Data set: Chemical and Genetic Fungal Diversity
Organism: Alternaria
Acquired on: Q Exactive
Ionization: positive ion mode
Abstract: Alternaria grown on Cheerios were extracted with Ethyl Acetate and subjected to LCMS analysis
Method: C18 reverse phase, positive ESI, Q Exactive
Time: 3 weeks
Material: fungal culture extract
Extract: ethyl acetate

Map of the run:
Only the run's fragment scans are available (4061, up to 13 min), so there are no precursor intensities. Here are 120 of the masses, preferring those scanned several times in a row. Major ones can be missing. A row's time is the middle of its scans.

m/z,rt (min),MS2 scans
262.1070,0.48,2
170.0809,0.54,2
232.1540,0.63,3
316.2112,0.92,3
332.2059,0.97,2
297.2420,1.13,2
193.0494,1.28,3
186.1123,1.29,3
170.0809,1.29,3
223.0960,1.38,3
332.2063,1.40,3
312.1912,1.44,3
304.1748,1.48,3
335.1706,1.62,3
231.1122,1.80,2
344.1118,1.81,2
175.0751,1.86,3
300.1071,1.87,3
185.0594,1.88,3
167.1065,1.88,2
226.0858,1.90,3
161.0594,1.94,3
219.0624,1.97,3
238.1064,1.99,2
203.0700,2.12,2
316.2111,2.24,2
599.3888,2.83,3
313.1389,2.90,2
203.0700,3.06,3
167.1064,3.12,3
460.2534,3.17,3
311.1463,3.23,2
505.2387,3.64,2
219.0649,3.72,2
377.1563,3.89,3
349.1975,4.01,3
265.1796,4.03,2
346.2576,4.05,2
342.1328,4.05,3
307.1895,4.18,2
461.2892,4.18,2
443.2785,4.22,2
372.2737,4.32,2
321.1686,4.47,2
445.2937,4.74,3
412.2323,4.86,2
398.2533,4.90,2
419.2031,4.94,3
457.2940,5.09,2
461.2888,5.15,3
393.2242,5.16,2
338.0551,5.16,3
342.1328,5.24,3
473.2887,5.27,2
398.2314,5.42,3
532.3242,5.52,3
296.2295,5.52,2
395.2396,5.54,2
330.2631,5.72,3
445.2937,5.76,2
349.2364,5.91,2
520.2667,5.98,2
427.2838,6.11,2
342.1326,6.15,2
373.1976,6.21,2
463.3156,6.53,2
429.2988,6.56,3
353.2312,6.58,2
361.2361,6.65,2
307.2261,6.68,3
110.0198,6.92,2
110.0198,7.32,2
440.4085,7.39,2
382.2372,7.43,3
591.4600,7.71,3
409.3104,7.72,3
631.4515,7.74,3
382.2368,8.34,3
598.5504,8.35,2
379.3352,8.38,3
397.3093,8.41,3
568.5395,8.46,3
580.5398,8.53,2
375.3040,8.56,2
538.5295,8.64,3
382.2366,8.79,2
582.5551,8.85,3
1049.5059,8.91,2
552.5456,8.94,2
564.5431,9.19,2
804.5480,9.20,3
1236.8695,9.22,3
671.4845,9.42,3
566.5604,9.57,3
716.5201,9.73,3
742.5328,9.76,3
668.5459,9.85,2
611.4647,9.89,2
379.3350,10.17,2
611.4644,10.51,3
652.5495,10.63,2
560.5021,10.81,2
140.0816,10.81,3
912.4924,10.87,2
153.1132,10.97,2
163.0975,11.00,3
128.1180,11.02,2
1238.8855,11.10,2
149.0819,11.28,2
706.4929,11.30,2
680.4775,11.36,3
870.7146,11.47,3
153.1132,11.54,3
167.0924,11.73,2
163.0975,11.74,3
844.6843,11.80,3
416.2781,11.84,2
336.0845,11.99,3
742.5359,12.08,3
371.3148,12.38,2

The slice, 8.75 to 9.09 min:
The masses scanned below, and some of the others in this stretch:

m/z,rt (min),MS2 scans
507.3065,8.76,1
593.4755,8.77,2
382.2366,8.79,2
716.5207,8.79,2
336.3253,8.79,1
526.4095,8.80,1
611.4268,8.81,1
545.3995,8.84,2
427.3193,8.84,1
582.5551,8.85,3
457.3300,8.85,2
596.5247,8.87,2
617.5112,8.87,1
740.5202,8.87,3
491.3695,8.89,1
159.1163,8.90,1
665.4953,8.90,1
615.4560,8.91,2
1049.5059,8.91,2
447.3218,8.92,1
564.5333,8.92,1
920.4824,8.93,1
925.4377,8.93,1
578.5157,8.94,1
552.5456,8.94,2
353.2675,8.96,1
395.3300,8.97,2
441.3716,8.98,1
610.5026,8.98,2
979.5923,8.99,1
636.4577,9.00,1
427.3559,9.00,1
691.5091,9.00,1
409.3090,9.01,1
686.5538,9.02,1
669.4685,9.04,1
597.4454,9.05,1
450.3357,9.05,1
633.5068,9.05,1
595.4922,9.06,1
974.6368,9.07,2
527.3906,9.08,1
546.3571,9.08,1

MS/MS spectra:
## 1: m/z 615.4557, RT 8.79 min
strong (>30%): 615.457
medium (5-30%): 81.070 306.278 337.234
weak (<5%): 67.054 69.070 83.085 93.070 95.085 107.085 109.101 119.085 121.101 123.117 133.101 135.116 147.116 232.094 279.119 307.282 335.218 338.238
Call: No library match. No formula scored well. Small ions: 109.101 C8H13+, 95.085 C7H11+, 81.070 C6H9+, 69.070 C5H9+, 67.054 C5H7+.

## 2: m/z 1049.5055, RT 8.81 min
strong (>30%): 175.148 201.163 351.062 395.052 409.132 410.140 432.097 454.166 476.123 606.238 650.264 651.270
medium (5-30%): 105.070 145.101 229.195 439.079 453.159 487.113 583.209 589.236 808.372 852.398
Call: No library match. No formula scored well. Small ions: 145.101 C11H13+, 105.070 C8H9+.

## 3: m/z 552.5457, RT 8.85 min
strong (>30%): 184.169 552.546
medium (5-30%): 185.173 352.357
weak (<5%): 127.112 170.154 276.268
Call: Likely formula C34H69N3O2 ([M+H]+, ion C34H70N3O2+). (p = 0.97) Class: Fatty Acyls.

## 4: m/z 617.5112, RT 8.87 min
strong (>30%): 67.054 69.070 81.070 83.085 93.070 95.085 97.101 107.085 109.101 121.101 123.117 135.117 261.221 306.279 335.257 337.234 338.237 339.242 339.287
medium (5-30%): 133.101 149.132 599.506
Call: Tentative composition C39H69O5+. (p = 0.70)

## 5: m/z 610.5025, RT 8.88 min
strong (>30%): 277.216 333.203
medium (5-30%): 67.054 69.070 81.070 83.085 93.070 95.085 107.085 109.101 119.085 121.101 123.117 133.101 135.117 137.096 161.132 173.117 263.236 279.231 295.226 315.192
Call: Ion formula C36H68NO6+; adduct and structure open. This ion alone may not settle the call. (p = 0.96)

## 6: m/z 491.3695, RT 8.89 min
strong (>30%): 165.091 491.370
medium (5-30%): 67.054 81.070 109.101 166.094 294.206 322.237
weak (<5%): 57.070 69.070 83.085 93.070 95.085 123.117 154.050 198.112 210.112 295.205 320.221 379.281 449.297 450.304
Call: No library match. No formula scored well. Small ions: 165.091 C10H13O2+, 109.101 C8H13+, 95.085 C7H11+, 81.070 C6H9+, 67.054 C5H7+.

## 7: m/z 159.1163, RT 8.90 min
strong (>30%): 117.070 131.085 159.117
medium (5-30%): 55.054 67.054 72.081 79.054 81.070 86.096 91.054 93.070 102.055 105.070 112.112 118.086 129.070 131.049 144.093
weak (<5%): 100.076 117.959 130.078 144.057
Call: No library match. No formula scored well. Precursor loses C2H4 to 131.085, C3H6 to 117.070, C5H8 to 91.054, C6H6 to 81.070. Small ions: 131.085 C10H11+, 117.070 C9H9+, 105.070 C8H9+, 91.054 C7H7+, 67.054 C5H7+. Commonly read as 91.054 (benzyl or tropylium), though other structures fit.

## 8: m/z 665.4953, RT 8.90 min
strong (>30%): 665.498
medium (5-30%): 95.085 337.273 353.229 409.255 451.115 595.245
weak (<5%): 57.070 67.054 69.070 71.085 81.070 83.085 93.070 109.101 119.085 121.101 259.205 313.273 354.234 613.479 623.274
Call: Tentative composition C37H70NaO8+.

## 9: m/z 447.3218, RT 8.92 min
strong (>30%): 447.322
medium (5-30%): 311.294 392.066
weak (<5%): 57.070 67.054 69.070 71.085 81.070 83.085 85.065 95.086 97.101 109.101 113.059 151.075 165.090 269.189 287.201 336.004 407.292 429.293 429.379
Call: Tentative composition C29H44NaO2+. This ion alone may not settle the call. (p = 0.76)

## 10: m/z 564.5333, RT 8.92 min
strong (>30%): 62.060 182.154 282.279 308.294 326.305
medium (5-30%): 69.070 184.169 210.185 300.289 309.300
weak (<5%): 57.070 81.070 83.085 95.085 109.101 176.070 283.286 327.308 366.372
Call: Assigned ions: 326.305 C20H40NO2+, 308.294 C20H38NO+, 300.289 C18H38NO2+, 282.279 C18H36NO+, 182.154 C11H20NO+, 62.060 C2H8NO+. Likely formula C36H69NO3 ([M+H]+, ion C36H70NO3+). (p = 0.89). Class: Fatty Acyls.
Structure candidates for C36H69NO3 [M+H]+, most likely first: N-hexadecanoyl-N-(2-hydroxyethyl)octadec-9-enamide, CCCCCCCCC=CCCCCCCCC(=O)N(CCO)C(=O)CCCCCCCCCCCCCCC 19%; CCCCCCCCC=CCCCCCCCC(=O)NCCOC(=O)CCCCCCCCCCCCCCC (in silico) 10%; CCCCCCCCC=CCCCCCCCC(=O)OCCNC(=O)CCCCCCCCCCCCCCC (in silico) 7%; something else 64%

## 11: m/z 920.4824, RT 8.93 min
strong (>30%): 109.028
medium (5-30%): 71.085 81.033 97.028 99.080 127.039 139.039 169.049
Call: Likely formula C44H70O19 ([M+NH4]+, ion C44H74NO19+). (p = 0.93) Class: Saccharolipids.

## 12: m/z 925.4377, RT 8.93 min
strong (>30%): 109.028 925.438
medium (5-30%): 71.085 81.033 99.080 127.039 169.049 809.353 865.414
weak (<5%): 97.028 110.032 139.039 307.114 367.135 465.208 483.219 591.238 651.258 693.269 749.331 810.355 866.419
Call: Comes out with scan 11, and together they fit one molecule, C44H70O19, as [M+NH4]+ there and [M+Na]+ here. That would make the ion C44H70NaO19+.

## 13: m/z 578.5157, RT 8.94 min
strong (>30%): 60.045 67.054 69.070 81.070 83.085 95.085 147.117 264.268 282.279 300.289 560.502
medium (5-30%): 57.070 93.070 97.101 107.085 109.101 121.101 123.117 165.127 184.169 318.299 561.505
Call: Assigned product ions: 560.502 C36H66NO3+, 300.289 C18H38NO2+, 282.279 C18H36NO+, 95.085 C7H11+, 81.070 C6H9+, 60.045 C2H6NO+. Likely formula C36H67NO4 ([M+H]+, ion C36H68NO4+). (p = 0.98)

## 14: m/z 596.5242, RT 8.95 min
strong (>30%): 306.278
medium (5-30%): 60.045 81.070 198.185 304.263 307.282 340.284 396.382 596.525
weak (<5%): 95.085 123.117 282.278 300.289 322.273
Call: Ion formula C36H70NO5+; adduct and structure open. (p = 0.93)

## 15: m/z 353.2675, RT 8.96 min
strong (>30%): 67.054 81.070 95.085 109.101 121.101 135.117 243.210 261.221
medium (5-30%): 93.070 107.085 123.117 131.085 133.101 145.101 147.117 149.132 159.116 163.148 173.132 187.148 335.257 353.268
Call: Ion formula C21H37O4+; adduct and structure open. (p = 1.00)

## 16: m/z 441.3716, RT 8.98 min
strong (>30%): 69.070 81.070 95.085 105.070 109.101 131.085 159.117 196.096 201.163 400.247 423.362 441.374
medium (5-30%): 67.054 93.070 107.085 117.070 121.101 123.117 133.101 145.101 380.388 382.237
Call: Likely formula C30H48O2 ([M+H]+, ion C30H49O2+). (p = 0.78)

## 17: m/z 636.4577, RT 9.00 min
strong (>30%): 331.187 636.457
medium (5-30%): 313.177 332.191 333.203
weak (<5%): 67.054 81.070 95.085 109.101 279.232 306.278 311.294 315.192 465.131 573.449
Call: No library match. No formula scored well. Small ions: 95.085 C7H11+, 81.070 C6H9+.

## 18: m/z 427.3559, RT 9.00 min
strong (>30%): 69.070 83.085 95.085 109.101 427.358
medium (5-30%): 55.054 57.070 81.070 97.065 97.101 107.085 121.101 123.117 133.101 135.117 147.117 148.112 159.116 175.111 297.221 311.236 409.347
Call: Peaks explained: 109.101 C8H13+, 95.085 C7H11+, 83.085 C6H11+, 69.070 C5H9+. Likely formula C29H46O2 ([M+H]+, ion C29H47O2+). (p = 0.93) Class: Steroids and steroid derivatives.

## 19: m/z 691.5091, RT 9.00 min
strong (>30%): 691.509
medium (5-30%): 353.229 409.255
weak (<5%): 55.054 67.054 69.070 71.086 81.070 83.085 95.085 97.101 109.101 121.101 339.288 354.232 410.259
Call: Tentative composition C36H71N2O10+. This ion alone may not settle the call.

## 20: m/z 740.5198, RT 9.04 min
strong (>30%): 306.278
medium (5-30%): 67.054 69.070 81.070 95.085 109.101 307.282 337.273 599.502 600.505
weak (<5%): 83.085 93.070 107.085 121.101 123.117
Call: Likely formula C41H74NO8P ([M+H]+, ion C41H75NO8P+). (p = 0.99) Class: Glycerophospholipids.

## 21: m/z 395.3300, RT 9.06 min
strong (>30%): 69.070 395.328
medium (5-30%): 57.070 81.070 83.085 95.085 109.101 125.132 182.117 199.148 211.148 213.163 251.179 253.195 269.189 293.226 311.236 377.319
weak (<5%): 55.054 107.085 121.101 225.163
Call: Fragment formulas: 83.085 C6H11+, 69.070 C5H9+. Likely formula C28H42O ([M+H]+, ion C28H43O+). (p = 0.77). Class: Steroids and steroid derivatives.
Structure candidates, most likely first: CC(C)C(C)C=CC(C)C1CC=C2C3=C(CCC21C)C1(C)CCC(O)CC1=CC3 as [M+H]+ 34%; Cerevisterol, CC(C)C(C)C=CC(C)C1CCC2C3=CC(O)C4(O)CC(O)CCC4(C)C3CCC21C as [M+H-2H2O]+ 14%; something else 52%

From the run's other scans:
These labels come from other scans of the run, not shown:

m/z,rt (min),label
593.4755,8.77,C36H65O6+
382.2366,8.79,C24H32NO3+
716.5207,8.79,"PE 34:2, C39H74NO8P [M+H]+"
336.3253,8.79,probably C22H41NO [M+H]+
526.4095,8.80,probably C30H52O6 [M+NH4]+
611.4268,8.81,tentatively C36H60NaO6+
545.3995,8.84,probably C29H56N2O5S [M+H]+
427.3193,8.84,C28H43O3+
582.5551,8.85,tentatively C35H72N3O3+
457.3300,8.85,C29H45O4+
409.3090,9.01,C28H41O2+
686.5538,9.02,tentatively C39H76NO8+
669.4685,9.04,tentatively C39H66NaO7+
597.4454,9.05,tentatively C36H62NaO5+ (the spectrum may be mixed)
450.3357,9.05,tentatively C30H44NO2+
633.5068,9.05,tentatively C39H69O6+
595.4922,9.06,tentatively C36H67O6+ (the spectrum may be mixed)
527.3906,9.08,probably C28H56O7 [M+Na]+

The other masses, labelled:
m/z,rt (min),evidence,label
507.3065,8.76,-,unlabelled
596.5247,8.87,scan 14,C36H70NO5+
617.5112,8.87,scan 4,tentatively C39H69O5+
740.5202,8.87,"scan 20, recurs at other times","probably C41H74NO8P [M+H]+ (perhaps background, or a peak's tail)"
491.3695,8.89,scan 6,unlabelled
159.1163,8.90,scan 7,unlabelled
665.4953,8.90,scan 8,tentatively C37H70NaO8+
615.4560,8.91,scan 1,unlabelled
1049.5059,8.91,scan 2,unlabelled
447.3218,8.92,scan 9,tentatively C29H44NaO2+
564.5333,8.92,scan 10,probably C36H69NO3 [M+H]+
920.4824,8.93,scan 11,probably C44H70O19 [M+NH4]+
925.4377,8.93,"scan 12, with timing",probably [M+Na]+ of the molecule that gives 920.4824 (C44H70O19)
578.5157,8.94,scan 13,probably C36H67NO4 [M+H]+
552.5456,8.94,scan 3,probably C34H69N3O2 [M+H]+
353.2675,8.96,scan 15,C21H37O4+
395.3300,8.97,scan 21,probably C28H42O [M+H]+
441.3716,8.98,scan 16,probably C30H48O2 [M+H]+
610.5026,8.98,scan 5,probably C36H68NO6+
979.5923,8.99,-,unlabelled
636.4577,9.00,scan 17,unlabelled
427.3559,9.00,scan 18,probably C29H46O2 [M+H]+
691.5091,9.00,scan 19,tentatively C36H71N2O10+
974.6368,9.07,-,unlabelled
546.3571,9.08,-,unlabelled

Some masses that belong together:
- At 8.93 min, 2 masses probably come from one molecule, C44H70O19: 920.4824 [M+NH4]+ and 925.4377 [M+Na]+.